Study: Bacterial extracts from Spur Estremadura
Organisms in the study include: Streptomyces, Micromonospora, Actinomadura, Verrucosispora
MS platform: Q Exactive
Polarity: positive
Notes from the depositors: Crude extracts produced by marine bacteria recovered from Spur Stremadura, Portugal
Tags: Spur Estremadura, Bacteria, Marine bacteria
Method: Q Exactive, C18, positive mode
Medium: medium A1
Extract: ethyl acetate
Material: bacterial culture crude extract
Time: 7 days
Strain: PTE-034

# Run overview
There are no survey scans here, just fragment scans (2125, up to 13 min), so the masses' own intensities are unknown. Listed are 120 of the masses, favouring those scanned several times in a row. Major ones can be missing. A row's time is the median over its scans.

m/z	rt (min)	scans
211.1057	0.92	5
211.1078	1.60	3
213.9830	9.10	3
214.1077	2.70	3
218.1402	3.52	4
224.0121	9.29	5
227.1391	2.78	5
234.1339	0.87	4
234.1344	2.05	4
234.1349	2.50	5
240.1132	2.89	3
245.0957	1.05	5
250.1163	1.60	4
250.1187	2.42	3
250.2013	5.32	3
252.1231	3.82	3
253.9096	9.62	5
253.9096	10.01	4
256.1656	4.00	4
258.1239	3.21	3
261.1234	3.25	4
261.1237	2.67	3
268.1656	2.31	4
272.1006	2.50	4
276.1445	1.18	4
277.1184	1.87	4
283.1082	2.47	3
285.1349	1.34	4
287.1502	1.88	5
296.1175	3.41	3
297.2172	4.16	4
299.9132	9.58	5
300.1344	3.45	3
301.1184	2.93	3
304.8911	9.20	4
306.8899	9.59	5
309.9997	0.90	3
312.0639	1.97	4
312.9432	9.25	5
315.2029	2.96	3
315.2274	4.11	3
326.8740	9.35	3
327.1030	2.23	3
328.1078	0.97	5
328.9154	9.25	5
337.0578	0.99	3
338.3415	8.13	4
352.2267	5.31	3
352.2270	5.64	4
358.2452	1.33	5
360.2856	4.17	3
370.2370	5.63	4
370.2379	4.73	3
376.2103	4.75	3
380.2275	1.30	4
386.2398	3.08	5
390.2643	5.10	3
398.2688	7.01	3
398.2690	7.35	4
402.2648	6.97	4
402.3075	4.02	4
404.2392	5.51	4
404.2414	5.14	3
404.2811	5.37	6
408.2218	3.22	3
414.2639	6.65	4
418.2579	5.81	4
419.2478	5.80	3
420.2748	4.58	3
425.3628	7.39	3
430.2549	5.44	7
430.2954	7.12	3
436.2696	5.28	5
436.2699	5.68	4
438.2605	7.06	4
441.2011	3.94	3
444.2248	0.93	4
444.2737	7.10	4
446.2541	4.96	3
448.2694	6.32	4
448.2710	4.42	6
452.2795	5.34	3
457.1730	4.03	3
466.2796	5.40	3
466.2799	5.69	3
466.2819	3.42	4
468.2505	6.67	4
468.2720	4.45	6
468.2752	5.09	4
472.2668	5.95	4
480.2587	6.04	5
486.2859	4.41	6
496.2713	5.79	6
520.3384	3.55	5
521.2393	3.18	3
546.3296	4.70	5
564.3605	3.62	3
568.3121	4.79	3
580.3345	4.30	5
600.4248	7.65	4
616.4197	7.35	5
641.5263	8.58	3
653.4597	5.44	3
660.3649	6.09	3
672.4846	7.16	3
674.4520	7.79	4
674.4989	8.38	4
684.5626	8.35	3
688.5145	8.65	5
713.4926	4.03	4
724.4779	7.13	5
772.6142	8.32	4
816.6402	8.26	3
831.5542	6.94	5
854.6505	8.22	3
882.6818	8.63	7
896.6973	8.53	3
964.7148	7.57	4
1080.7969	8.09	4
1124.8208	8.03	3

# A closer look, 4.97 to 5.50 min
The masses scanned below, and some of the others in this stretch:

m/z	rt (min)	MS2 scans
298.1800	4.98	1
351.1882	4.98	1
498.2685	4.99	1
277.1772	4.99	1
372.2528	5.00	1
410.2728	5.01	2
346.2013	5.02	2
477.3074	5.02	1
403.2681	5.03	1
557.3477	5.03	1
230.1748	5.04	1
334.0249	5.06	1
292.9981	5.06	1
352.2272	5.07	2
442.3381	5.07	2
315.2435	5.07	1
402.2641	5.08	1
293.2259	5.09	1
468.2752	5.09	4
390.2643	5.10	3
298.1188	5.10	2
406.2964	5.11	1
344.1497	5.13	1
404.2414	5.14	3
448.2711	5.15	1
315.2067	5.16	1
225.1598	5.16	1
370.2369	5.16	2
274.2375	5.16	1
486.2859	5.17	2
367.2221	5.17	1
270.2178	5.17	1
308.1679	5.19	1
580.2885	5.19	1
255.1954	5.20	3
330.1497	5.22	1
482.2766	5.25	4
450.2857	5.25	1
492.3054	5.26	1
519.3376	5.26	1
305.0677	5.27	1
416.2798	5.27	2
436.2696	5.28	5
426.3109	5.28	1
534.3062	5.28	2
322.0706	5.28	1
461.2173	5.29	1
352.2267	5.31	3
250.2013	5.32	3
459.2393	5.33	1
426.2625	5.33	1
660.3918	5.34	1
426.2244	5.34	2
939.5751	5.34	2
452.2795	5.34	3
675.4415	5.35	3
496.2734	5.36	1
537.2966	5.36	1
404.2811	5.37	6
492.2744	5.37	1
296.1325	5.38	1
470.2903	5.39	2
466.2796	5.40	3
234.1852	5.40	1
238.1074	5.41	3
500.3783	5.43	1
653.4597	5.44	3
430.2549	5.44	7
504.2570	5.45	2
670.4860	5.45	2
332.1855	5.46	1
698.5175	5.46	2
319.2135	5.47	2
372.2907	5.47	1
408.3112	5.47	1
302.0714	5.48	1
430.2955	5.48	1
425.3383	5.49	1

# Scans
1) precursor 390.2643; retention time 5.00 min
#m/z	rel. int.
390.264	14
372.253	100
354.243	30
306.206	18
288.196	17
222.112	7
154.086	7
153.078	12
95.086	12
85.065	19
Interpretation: Likely formula C23H35NO4 ([M+H]+, ion C23H36NO4+).
Fragment ions:
85.065 = C5H9O+
95.086 = C7H11+
153.078 = C8H11NO2+•
154.086 = C8H12NO2+
222.112 = C12H16NO3+ (C11H20O lost)
288.196 = C18H26NO2+ (C5H10O2 lost)
306.206 = C18H28NO3+ (C5H8O lost)
354.243 = C23H32NO2+ (2 H2O lost)
372.253 = C23H34NO3+ (H2O lost)
390.264 = C23H36NO4+ (precursor)

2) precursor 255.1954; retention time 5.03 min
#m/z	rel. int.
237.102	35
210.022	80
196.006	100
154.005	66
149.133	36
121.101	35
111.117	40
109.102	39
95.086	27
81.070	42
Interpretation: Ion formula C15H27O3+; adduct and structure open.
Fragment ions:
81.070 = C6H9+ (C9H18O3 lost)
95.086 = C7H11+ (C8H16O3 lost)
109.102 = C8H13+ (C7H14O3 lost)
111.117 = C8H15+ (C7H12O3 lost)
121.101 = C9H13+ (C6H14O3 lost)
149.133 = C11H17+ (C4H10O3 lost)

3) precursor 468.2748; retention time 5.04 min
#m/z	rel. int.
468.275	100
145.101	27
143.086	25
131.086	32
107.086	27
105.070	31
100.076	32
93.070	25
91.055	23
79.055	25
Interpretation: Ion formula C28H38NO5+; adduct and structure open.
Ranked candidates for C28H39NO6 [M+H-H2O]+:
Dracolactam B, CC1=CC=CC2OC(CC2O)C(O)C(O)C(C)C=CC=CC=CC(=O)NC(C)CC(O)C=CC=C1, p=0.10
something else, p=0.90
Fragment ions:
79.055 = C6H7+
91.055 = C7H7+
93.070 = C7H9+
100.076 = C5H10NO+
105.070 = C8H9+
107.086 = C8H11+
131.086 = C10H11+
143.086 = C11H11+
145.101 = C11H13+
468.275 = C28H38NO5+ (precursor)

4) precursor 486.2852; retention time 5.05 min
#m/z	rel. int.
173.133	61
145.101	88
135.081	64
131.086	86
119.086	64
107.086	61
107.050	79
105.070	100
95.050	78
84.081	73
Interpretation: Likely formula C28H39NO6 ([M+H]+, ion C28H40NO6+).
Fragment ions:
84.081 = C5H10N+
95.050 = C6H7O+
105.070 = C8H9+
107.050 = C7H7O+
107.086 = C8H11+
119.086 = C9H11+
131.086 = C10H11+
135.081 = C9H11O+
145.101 = C11H13+
173.133 = C13H17+

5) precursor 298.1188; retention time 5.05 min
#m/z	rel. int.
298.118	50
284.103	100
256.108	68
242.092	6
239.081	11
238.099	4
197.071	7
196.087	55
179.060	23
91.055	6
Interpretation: Likely formula C16H15N3O3 ([M+H]+, ion C16H16N3O3+). Class: Harmala alkaloids.
Ranked candidates for C16H15N3O3 [M+H]+:
COC(=O)c1cc2c([nH]c3ccccc32)c(CNC(C)=O)n1 (in silico), p=0.16
COC(=O)c1cc2c([nH]c3ccc(NC(C)=O)cc32)c(C)n1, p=0.10
COC(=O)c1cc(C#CCNC(C)=O)c2cccc(N)c2n1, p=0.04
something else, p=0.70
Fragment ions:
91.055 = C7H7+
179.060 = C12H7N2+ (C4H9NO3 lost)
196.087 = C12H10N3+ (C4H6O3 lost)
197.071 = C12H9N2O+ (C4H7NO2 lost)
239.081 = C14H11N2O2+ (C2H5NO lost)
242.092 = C13H12N3O2+ (C3H4O lost)
256.108 = C14H14N3O2+ (C2H2O lost)
284.103 = C15H14N3O3+ (CH2 lost)
298.118 = C16H16N3O3+ (precursor)

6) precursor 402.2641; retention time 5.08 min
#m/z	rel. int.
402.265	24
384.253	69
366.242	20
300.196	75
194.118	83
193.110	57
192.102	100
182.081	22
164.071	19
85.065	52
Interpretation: Likely formula C24H35NO4 ([M+H]+, ion C24H36NO4+).
Ranked candidates for C24H35NO4 [M+H]+:
Piericidin E1, CC=C(C)C(O)C(C)C=C(C)C=CCC1(C)OC1Cc1[nH]c(OC)cc(=O)c1C, p=0.11
CC=C(C)C(O)C(C)C=C(C)C=CCC(C)=CCc1cc(=O)c(OC)c(OC)[nH]1, p=0.08
CC=C(C)C(O)C(C)C=C(C)C=CC(O)C(C)=CCc1nc(OC)cc(O)c1C (in silico), p=0.05
something else, p=0.76
Fragment ions:
85.065 = C5H9O+
164.071 = C9H10NO2+
182.081 = C9H12NO3+
192.102 = C11H14NO2+
193.110 = C11H15NO2+•
194.118 = C11H16NO2+
300.196 = C19H26NO2+ (C5H10O2 lost)
366.242 = C24H32NO2+ (2 H2O lost)
384.253 = C24H34NO3+ (H2O lost)
402.265 = C24H36NO4+ (precursor)

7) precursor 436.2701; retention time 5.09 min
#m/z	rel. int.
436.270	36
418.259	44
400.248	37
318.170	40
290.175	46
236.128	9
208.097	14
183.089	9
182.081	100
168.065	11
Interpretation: Likely formula C24H37NO6 ([M+H]+, ion C24H38NO6+).
Fragment ions:
168.065 = C8H10NO3+
182.081 = C9H12NO3+
208.097 = C11H14NO3+
236.128 = C13H18NO3+
290.175 = C17H24NO3+ (C7H14O3 lost)
318.170 = C18H24NO4+ (C6H14O2 lost)
400.248 = C24H34NO4+ (2 H2O lost)
418.259 = C24H36NO5+ (H2O lost)
436.270 = C24H38NO6+ (precursor)

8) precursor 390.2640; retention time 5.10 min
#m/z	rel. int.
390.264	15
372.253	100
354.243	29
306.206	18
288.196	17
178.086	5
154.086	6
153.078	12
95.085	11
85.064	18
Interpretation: Likely formula C23H35NO4 ([M+H]+, ion C23H36NO4+).
Fragment ions:
85.064 = C5H9O+
95.085 = C7H11+
153.078 = C8H11NO2+•
154.086 = C8H12NO2+
178.086 = C10H12NO2+
288.196 = C18H26NO2+ (C5H10O2 lost)
306.206 = C18H28NO3+ (C5H8O lost)
354.243 = C23H32NO2+ (2 H2O lost)
372.253 = C23H34NO3+ (H2O lost)
390.264 = C23H36NO4+ (precursor)

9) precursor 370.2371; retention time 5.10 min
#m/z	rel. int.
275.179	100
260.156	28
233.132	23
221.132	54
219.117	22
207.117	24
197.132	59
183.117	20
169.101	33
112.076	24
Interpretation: Likely formula C23H31NO3 ([M+H]+, ion C23H32NO3+).
Fragment ions:
112.076 = C6H10NO+
169.101 = C13H13+
183.117 = C14H15+ (C9H17NO3 lost)
197.132 = C15H17+ (C8H15NO3 lost)
207.117 = C16H15+ (C7H17NO3 lost)
221.132 = C17H17+ (C6H15NO3 lost)
260.156 = C20H20+•
275.179 = C21H23+

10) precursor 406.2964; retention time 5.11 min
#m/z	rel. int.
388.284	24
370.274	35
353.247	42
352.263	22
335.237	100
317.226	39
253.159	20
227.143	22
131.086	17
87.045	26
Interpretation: Ion formula C24H40NO4+; adduct and structure open.
Fragment ions:
87.045 = C4H7O2+
131.086 = C10H11+
317.226 = C24H29+
335.237 = C24H31O+
352.263 = C24H34NO+ (3 H2O lost)
353.247 = C24H33O2+ (2 H2O + NH3 lost)
370.274 = C24H36NO2+ (2 H2O lost)
388.284 = C24H38NO3+ (H2O lost)

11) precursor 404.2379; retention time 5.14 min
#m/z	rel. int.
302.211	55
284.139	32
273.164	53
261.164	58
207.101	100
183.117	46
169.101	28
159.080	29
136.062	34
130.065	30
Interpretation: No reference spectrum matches. No confident formula. Fragments with one fitting formula: 169.101 C13H13+, 130.065 C9H8N+. Possible markers: 130.065 (indole methylene).

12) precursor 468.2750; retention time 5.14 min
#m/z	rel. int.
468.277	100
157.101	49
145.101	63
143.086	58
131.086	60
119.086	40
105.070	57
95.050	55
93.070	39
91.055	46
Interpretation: Appears at about the same time as scan 4, and the two masses fit one molecule, C28H39NO6, as [M+H]+ there and [M+H-H2O]+ here. So this ion is probably C28H38NO5+.
Ranked candidates for C28H39NO6 [M+H-H2O]+:
Dracolactam B, CC1=CC=CC2OC(CC2O)C(O)C(O)C(C)C=CC=CC=CC(=O)NC(C)CC(O)C=CC=C1, p=0.10
something else, p=0.90
Fragment ions:
91.055 = C7H7+
93.070 = C7H9+
95.050 = C6H7O+
105.070 = C8H9+
119.086 = C9H11+
131.086 = C10H11+
143.086 = C11H11+
145.101 = C11H13+
157.101 = C12H13+
468.277 = C28H38NO5+ (precursor)

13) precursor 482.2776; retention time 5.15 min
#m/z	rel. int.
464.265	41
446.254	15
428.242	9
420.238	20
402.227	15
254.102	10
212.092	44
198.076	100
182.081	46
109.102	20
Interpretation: Tentative composition C25H40NO8+.
Fragment ions:
109.102 = C8H13+
182.081 = C9H12NO3+
198.076 = C9H12NO4+
212.092 = C10H14NO4+
254.102 = C12H16NO5+
402.227 = C23H32NO5+
420.238 = C23H34NO6+ (C2H6O2 lost)
428.242 = C25H34NO5+ (3 H2O lost)
446.254 = C25H36NO6+ (2 H2O lost)
464.265 = C25H38NO7+ (H2O lost)

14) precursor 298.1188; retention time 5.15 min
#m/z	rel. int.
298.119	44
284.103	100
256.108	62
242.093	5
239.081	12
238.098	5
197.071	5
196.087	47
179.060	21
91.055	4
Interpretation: Likely formula C16H15N3O3 ([M+H]+, ion C16H16N3O3+). Class: Harmala alkaloids.
Ranked candidates for C16H15N3O3 [M+H]+:
COC(=O)c1cc2c([nH]c3ccccc32)c(CNC(C)=O)n1 (in silico), p=0.16
COC(=O)c1cc2c([nH]c3ccc(NC(C)=O)cc32)c(C)n1, p=0.10
COC(=O)c1cc(C#CCNC(C)=O)c2cccc(N)c2n1, p=0.04
something else, p=0.70
Fragment ions:
91.055 = C7H7+
179.060 = C12H7N2+ (C4H9NO3 lost)
196.087 = C12H10N3+ (C4H6O3 lost)
197.071 = C12H9N2O+ (C4H7NO2 lost)
238.098 = C14H12N3O+ (C2H4O2 lost)
239.081 = C14H11N2O2+ (C2H5NO lost)
242.093 = C13H12N3O2+ (C3H4O lost)
256.108 = C14H14N3O2+ (C2H2O lost)
284.103 = C15H14N3O3+ (CH2 lost)
298.119 = C16H16N3O3+ (precursor)

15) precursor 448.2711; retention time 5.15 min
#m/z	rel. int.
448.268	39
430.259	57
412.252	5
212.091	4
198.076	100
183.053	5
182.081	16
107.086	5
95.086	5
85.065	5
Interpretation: Ion formula C25H38NO6+; adduct and structure open.
Fragment ions:
85.065 = C5H9O+
95.086 = C7H11+
107.086 = C8H11+
182.081 = C9H12NO3+
198.076 = C9H12NO4+
212.091 = C10H14NO4+
430.259 = C25H36NO5+ (H2O lost)
448.268 = C25H38NO6+ (precursor)

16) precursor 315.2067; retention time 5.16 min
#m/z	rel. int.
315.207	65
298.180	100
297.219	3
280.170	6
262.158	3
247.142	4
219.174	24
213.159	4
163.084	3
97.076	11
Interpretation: Likely formula C19H26N2O2 ([M+H]+, ion C19H27N2O2+).
Fragment ions:
97.076 = C5H9N2+
213.159 = C11H21N2O2+ (C8H6 lost)
219.174 = C15H23O+ (C4H4N2O lost)
280.170 = C19H22NO+ (H2O + NH3 lost)
298.180 = C19H24NO2+ (NH3 lost)
315.207 = C19H27N2O2+ (precursor)

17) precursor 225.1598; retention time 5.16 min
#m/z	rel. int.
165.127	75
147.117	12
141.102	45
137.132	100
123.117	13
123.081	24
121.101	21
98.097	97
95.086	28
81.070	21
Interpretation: Likely formula C12H20N2O2 ([M+H]+, ion C12H21N2O2+).
Fragment ions:
81.070 = C6H9+ (C6H12N2O2 lost)
95.086 = C7H11+ (C5H10N2O2 lost)
98.097 = C6H12N+ (C6H9NO2 lost)
121.101 = C9H13+ (C3H8N2O2 lost)
123.081 = C8H11O+ (C4H10N2O lost)
123.117 = C9H15+ (C3H6N2O2 lost)
137.132 = C10H17+ (C2H4N2O2 lost)
141.102 = C7H13N2O+ (C5H8O lost)
147.117 = C11H15+ (CH6N2O2 lost)
165.127 = C11H17O+ (CH4N2O lost)

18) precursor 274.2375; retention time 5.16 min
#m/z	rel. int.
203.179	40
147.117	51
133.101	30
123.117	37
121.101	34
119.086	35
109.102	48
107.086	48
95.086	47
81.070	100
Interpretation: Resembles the [M+NH4]+ spectrum of 2-(7-hydroxy-6-methyloctyl)-2H-furan-5-one (CC(O)C(C)CCCCCC1C=CC(=O)O1, m/z 244.1907); the precursor differs by +C2H6. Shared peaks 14, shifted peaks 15. That gives C15H28O3 ([M+NH4]+). The formula is firmer than the structure.
Fragment ions:
81.070 = C6H9+
95.086 = C7H11+
107.086 = C8H11+
109.102 = C8H13+
119.086 = C9H11+
121.101 = C9H13+
123.117 = C9H15+
133.101 = C10H13+
147.117 = C11H15+
203.179 = C15H23+

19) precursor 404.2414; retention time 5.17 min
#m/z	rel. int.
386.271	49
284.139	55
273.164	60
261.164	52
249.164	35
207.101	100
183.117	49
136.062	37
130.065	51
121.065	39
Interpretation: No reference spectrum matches. No confident formula. Fragments with one fitting formula: 130.065 C9H8N+. Possible markers: 130.065 (indole methylene).

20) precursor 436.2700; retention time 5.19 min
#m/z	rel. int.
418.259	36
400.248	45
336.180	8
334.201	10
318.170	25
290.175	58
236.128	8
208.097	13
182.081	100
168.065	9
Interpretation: Likely formula C24H37NO6 ([M+H]+, ion C24H38NO6+). Class: Prenol lipids.
Fragment ions:
168.065 = C8H10NO3+
182.081 = C9H12NO3+
208.097 = C11H14NO3+
236.128 = C13H18NO3+
290.175 = C17H24NO3+ (C7H14O3 lost)
318.170 = C18H24NO4+ (C6H14O2 lost)
334.201 = C19H28NO4+ (C5H10O2 lost)
336.180 = C18H26NO5+ (C6H12O lost)
400.248 = C24H34NO4+ (2 H2O lost)
418.259 = C24H36NO5+ (H2O lost)

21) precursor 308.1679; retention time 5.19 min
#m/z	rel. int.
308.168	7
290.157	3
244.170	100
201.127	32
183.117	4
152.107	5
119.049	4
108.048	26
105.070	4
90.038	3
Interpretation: Likely formula C17H25NO2S ([M+H]+, ion C17H26NO2S+). Class: Benzene and substituted derivatives.
Fragment ions:
108.048 = C3H10NOS+
152.107 = C9H14NO+ (C8H12OS lost)
201.127 = C14H17O+ (C3H9NOS lost)
244.170 = C16H22NO+ (CH4OS lost)
308.168 = C17H26NO2S+ (precursor)

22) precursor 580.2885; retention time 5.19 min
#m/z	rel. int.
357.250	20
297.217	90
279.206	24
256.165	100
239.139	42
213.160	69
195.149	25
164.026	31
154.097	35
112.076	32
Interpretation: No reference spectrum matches. No confident formula. Fragments with one fitting formula: 154.097 C7H12N3O+.

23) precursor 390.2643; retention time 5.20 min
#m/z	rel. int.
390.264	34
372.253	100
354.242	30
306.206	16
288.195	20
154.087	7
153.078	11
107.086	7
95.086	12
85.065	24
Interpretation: Likely formula C23H35NO4 ([M+H]+, ion C23H36NO4+).
Fragment ions:
85.065 = C5H9O+
95.086 = C7H11+
107.086 = C8H11+
153.078 = C8H11NO2+•
154.087 = C8H12NO2+
288.195 = C18H26NO2+ (C5H10O2 lost)
306.206 = C18H28NO3+ (C5H8O lost)
354.242 = C23H32NO2+ (2 H2O lost)
372.253 = C23H34NO3+ (H2O lost)
390.264 = C23H36NO4+ (precursor)

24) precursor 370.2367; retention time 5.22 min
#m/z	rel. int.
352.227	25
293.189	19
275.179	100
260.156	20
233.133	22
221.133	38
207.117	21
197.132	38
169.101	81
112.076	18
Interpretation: Likely formula C23H31NO3 ([M+H]+, ion C23H32NO3+).
Fragment ions:
112.076 = C6H10NO+
169.101 = C13H13+
197.132 = C15H17+ (C8H15NO3 lost)
207.117 = C16H15+ (C7H17NO3 lost)
221.133 = C17H17+ (C6H15NO3 lost)
260.156 = C20H20+•
275.179 = C21H23+
293.189 = C21H25O+ (C2H7NO2 lost)
352.227 = C23H30NO2+ (H2O lost)

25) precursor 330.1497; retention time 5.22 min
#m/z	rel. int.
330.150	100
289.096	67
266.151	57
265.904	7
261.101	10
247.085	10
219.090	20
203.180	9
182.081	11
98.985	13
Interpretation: Elutes with scan 21, and together they fit one molecule, C17H25NO2S, as [M+H]+ there and [M+Na]+ here. The ion is then C17H25NNaO2S+.

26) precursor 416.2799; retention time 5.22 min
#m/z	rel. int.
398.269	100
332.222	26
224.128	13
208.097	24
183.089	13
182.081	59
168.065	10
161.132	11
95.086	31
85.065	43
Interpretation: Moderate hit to Piericidin-A1-CD, CC=C(C)C(O)C(C)C=C(C)C=CCC(C)=CCc1[nH]c(OC)c(OC)c(=O)c1C; C25H37NO4 as [M+H]+. The formula is firmer than the structure.
Fragment ions:
161.132 = C12H17+
168.065 = C8H10NO3+
182.081 = C9H12NO3+
208.097 = C11H14NO3+
224.128 = C12H18NO3+ (C13H20O lost)
332.222 = C20H30NO3+ (C5H8O lost)
398.269 = C25H36NO3+ (H2O lost)

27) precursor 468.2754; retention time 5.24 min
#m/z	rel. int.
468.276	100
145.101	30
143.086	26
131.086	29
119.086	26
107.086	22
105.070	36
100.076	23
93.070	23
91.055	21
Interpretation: Comes out with scan 4, and together they fit one molecule, C28H39NO6, as [M+H]+ there and [M+H-H2O]+ here. That would make the ion C28H38NO5+.
Ranked candidates for C28H39NO6 [M+H-H2O]+:
Dracolactam B, CC1=CC=CC2OC(CC2O)C(O)C(O)C(C)C=CC=CC=CC(=O)NC(C)CC(O)C=CC=C1, p=0.10
something else, p=0.90
Fragment ions:
91.055 = C7H7+
93.070 = C7H9+
100.076 = C5H10NO+
105.070 = C8H9+
107.086 = C8H11+
119.086 = C9H11+
131.086 = C10H11+
143.086 = C11H11+
145.101 = C11H13+
468.276 = C28H38NO5+ (precursor)

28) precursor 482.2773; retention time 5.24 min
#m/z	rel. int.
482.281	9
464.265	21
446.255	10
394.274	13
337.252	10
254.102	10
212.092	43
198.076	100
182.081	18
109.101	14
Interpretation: Tentative composition C25H40NO8+.
Fragment ions:
109.101 = C8H13+
182.081 = C9H12NO3+
198.076 = C9H12NO4+
212.092 = C10H14NO4+
254.102 = C12H16NO5+
337.252 = C24H33O+
394.274 = C23H38O5+•
446.255 = C25H36NO6+ (2 H2O lost)
464.265 = C25H38NO7+ (H2O lost)
482.281 = C25H40NO8+ (precursor)

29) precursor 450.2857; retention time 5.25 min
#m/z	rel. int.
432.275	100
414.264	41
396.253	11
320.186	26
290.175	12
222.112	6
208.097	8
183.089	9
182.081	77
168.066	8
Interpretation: Ion formula C25H40NO6+; adduct and structure open.
Fragment ions:
168.066 = C8H10NO3+
182.081 = C9H12NO3+
208.097 = C11H14NO3+
222.112 = C12H16NO3+
290.175 = C17H24NO3+ (C8H16O3 lost)
320.186 = C18H26NO4+ (C7H14O2 lost)
396.253 = C25H34NO3+ (3 H2O lost)
414.264 = C25H36NO4+ (2 H2O lost)
432.275 = C25H38NO5+ (H2O lost)

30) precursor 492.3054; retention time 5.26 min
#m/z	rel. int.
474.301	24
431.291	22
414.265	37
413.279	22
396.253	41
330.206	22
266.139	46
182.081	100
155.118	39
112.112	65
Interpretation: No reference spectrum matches. No confident formula. Fragments with one fitting formula: 112.112 C7H14N+.

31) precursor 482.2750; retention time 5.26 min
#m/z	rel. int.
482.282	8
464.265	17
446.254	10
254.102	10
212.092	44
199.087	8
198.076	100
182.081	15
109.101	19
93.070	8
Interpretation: Tentative composition C25H40NO8+.
Fragment ions:
93.070 = C7H9+
109.101 = C8H13+
182.081 = C9H12NO3+
198.076 = C9H12NO4+
212.092 = C10H14NO4+
254.102 = C12H16NO5+
446.254 = C25H36NO6+ (2 H2O lost)
464.265 = C25H38NO7+ (H2O lost)

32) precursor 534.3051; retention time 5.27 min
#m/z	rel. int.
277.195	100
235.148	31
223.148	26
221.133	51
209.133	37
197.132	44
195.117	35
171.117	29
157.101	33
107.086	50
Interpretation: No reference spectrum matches. Ranked ion formulas (unconfirmed): C29H44NO8+ 0.22; C22H49NO11P+ 0.08. Fragments with one fitting formula: 171.117 C13H15+, 157.101 C12H13+, 107.086 C8H11+.

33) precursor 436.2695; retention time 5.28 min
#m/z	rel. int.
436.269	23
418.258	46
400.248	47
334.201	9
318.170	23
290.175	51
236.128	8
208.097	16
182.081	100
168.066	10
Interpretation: Likely formula C24H37NO6 ([M+H]+, ion C24H38NO6+). Class: Prenol lipids.
Fragment ions:
168.066 = C8H10NO3+
182.081 = C9H12NO3+
208.097 = C11H14NO3+
236.128 = C13H18NO3+
290.175 = C17H24NO3+ (C7H14O3 lost)
318.170 = C18H24NO4+ (C6H14O2 lost)
334.201 = C19H28NO4+ (C5H10O2 lost)
400.248 = C24H34NO4+ (2 H2O lost)
418.258 = C24H36NO5+ (H2O lost)
436.269 = C24H38NO6+ (precursor)

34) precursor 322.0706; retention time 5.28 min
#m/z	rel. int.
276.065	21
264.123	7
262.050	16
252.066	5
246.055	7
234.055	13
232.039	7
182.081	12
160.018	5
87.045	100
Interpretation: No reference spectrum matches. Ranked ion formulas (unconfirmed): C10H16N3O7S+ 0.49. Losses from the precursor: CH2O2 to 276.065, C2H4O2 to 262.050. Fragments with one fitting formula: 87.045 C4H7O2+.

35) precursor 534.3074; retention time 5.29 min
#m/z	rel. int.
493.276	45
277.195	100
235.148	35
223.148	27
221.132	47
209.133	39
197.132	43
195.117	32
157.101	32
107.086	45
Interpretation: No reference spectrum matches. Ranked ion formulas (unconfirmed): C29H44NO8+ 0.59. If C29H44NO8+: assigned product ions: 277.195 C21H25+, 235.148 C18H19+, 223.148 C17H19+, 221.132 C17H17+, 209.133 C16H17+, 197.132 C15H17+, 195.117 C15H15+, 157.101 C12H13+, 107.086 C8H11+.

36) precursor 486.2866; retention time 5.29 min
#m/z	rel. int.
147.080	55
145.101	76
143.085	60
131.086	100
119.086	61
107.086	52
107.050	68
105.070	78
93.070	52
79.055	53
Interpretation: Likely formula C28H39NO6 ([M+H]+, ion C28H40NO6+).
Fragment ions:
79.055 = C6H7+
93.070 = C7H9+
105.070 = C8H9+
107.050 = C7H7O+
107.086 = C8H11+
119.086 = C9H11+
131.086 = C10H11+
143.085 = C11H11+
145.101 = C11H13+
147.080 = C10H11O+

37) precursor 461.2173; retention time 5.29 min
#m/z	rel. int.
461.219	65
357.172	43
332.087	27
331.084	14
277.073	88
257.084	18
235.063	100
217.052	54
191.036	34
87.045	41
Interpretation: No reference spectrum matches. No confident formula. Fragments with one fitting formula: 87.045 C4H7O2+.

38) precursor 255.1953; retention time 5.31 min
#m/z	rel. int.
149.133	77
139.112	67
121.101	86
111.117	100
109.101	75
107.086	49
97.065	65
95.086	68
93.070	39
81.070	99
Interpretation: Ion formula C15H27O3+; adduct and structure open.
Fragment ions:
81.070 = C6H9+ (C9H18O3 lost)
93.070 = C7H9+ (C8H18O3 lost)
95.086 = C7H11+ (C8H16O3 lost)
97.065 = C6H9O+ (C9H18O2 lost)
107.086 = C8H11+ (C7H16O3 lost)
109.101 = C8H13+ (C7H14O3 lost)
111.117 = C8H15+ (C7H12O3 lost)
121.101 = C9H13+ (C6H14O3 lost)
139.112 = C9H15O+ (C6H12O2 lost)
149.133 = C11H17+ (C4H10O3 lost)

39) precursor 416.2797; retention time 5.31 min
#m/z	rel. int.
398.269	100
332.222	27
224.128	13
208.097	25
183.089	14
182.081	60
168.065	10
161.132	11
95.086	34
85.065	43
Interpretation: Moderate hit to Piericidin-A1-CD, CC=C(C)C(O)C(C)C=C(C)C=CCC(C)=CCc1[nH]c(OC)c(OC)c(=O)c1C; C25H37NO4 as [M+H]+. The formula is firmer than the structure. Class: Lipids and lipid-like molecules / Prenol lipids.
Fragment ions:
161.132 = C12H17+
168.065 = C8H10NO3+
182.081 = C9H12NO3+
208.097 = C11H14NO3+
224.128 = C12H18NO3+ (C13H20O lost)
332.222 = C20H30NO3+ (C5H8O lost)
398.269 = C25H36NO3+ (H2O lost)

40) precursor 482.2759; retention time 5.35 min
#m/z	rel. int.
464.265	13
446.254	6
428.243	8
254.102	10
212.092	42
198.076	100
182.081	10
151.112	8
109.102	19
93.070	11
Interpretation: Tentative composition C25H40NO8+.
Fragment ions:
93.070 = C7H9+
109.102 = C8H13+
151.112 = C10H15O+
182.081 = C9H12NO3+
198.076 = C9H12NO4+
212.092 = C10H14NO4+
254.102 = C12H16NO5+
428.243 = C25H34NO5+ (3 H2O lost)
446.254 = C25H36NO6+ (2 H2O lost)
464.265 = C25H38NO7+ (H2O lost)

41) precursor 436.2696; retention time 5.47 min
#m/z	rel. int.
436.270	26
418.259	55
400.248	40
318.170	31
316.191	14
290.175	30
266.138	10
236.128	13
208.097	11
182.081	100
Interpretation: Likely formula C24H37NO6 ([M+H]+, ion C24H38NO6+). Class: Prenol lipids.
Fragment ions:
182.081 = C9H12NO3+
208.097 = C11H14NO3+
236.128 = C13H18NO3+
266.138 = C14H20NO4+ (C10H18O2 lost)
290.175 = C17H24NO3+ (C7H14O3 lost)
316.191 = C19H26NO3+ (C5H12O3 lost)
318.170 = C18H24NO4+ (C6H14O2 lost)
400.248 = C24H34NO4+ (2 H2O lost)
418.259 = C24H36NO5+ (H2O lost)
436.270 = C24H38NO6+ (precursor)

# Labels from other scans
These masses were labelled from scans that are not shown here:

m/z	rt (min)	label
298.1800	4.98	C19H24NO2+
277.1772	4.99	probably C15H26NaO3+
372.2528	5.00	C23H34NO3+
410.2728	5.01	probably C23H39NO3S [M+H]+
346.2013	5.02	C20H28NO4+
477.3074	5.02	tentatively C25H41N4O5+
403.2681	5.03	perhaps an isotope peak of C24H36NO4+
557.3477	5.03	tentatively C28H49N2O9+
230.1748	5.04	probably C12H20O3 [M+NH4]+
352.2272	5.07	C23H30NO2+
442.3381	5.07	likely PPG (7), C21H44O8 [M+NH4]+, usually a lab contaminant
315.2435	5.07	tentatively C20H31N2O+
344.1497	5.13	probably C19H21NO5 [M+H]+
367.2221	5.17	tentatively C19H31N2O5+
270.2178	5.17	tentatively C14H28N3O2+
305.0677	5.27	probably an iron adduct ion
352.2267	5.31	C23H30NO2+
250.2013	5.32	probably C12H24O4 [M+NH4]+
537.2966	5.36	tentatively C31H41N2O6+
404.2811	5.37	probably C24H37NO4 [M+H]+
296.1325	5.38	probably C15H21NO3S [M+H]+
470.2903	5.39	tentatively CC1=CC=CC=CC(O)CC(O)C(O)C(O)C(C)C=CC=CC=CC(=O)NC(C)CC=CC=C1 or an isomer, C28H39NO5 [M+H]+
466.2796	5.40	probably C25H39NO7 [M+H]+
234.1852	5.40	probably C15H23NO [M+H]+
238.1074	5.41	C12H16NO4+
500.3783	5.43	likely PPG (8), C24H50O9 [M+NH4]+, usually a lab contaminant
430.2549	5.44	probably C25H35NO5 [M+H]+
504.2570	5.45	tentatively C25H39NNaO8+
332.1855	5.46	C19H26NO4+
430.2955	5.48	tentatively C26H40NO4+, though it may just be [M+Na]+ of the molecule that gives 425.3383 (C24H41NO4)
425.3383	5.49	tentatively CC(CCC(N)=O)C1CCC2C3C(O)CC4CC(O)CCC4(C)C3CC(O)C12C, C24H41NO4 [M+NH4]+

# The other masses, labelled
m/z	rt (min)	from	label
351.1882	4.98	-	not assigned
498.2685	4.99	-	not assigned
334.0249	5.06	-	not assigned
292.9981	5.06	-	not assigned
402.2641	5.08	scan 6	probably C24H35NO4 [M+H]+
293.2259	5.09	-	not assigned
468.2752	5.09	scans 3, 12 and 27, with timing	probably [M+H-H2O]+ of the molecule that gives 486.2859 (C28H39NO6)
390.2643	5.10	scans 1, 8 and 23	probably C23H35NO4 [M+H]+
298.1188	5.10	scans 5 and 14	probably C16H15N3O3 [M+H]+
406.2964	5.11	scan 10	C24H40NO4+
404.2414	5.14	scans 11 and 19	not assigned
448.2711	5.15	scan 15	C25H38NO6+
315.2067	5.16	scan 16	probably C19H26N2O2 [M+H]+
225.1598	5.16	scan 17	probably C12H20N2O2 [M+H]+
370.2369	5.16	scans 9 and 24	probably C23H31NO3 [M+H]+
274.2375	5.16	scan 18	probably C15H28O3 [M+NH4]+
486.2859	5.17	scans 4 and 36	probably C28H39NO6 [M+H]+
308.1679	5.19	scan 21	probably C17H25NO2S [M+H]+
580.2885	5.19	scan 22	not assigned
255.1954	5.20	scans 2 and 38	C15H27O3+
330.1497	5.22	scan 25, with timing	probably [M+Na]+ of the molecule that gives 308.1679 (C17H25NO2S)
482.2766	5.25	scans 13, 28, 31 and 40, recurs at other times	tentatively C25H40NO8+ (perhaps background, or a peak's tail)
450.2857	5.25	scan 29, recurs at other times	C25H40NO6+ (perhaps background, or a peak's tail)
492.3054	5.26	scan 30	not assigned
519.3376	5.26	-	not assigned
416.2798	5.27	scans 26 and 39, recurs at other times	tentatively Piericidin-A1-CD or an isomer, C25H37NO4 [M+H]+ (perhaps background, or a peak's tail)
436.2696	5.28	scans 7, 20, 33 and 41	probably C24H37NO6 [M+H]+
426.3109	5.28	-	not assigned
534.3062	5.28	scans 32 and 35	not assigned
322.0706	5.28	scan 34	not assigned
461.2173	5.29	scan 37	not assigned
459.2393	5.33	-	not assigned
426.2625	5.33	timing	probably [M+Na]+ of the molecule that gives 404.2811 (C24H37NO4)
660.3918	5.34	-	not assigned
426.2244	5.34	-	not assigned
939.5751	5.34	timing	probably [2M+H]+ of the molecule that gives 470.2903 (C28H39NO5)
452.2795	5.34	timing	probably [M+H-H2O]+ of the molecule that gives 470.2903 (C28H39NO5)
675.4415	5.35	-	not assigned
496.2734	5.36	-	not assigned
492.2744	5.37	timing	probably [M+Na]+ of the molecule that gives 470.2903 (C28H39NO5)
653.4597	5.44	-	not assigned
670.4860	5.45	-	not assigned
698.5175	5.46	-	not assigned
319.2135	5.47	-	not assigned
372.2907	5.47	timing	probably [M+H-2H2O]+ of the molecule that gives 425.3383 (C24H41NO4)
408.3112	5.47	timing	probably [M+H]+ of the molecule that gives 425.3383 (C24H41NO4)
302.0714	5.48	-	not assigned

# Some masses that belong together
- At 5.17 min, 2 masses probably come from one molecule, C28H39NO6: 486.2859 [M+H]+ and 468.2752 [M+H-H2O]+.
- At 5.19 min, 2 masses probably come from one molecule, C17H25NO2S: 308.1679 [M+H]+ and 330.1497 [M+Na]+.
- At 5.37 min, 2 masses probably come from one molecule, C24H37NO4: 404.2811 [M+H]+ and 426.2625 [M+Na]+.
- At 5.39 min, 4 masses probably come from one molecule, tentatively CC1=CC=CC=CC(O)CC(O)C(O)C(O)C(C)C=CC=CC=CC(=O)NC(C)CC=CC=C1 or an isomer (C28H39NO5): 470.2903 [M+H]+, 492.2744 [M+Na]+, 452.2795 [M+H-H2O]+ and 939.5751 [2M+H]+.
- At 5.49 min, 3 masses probably come from one molecule, tentatively CC(CCC(N)=O)C1CCC2C3C(O)CC4CC(O)CCC4(C)C3CC(O)C12C (C24H41NO4): 425.3383 [M+NH4]+, 408.3112 [M+H]+ and 372.2907 [M+H-2H2O]+.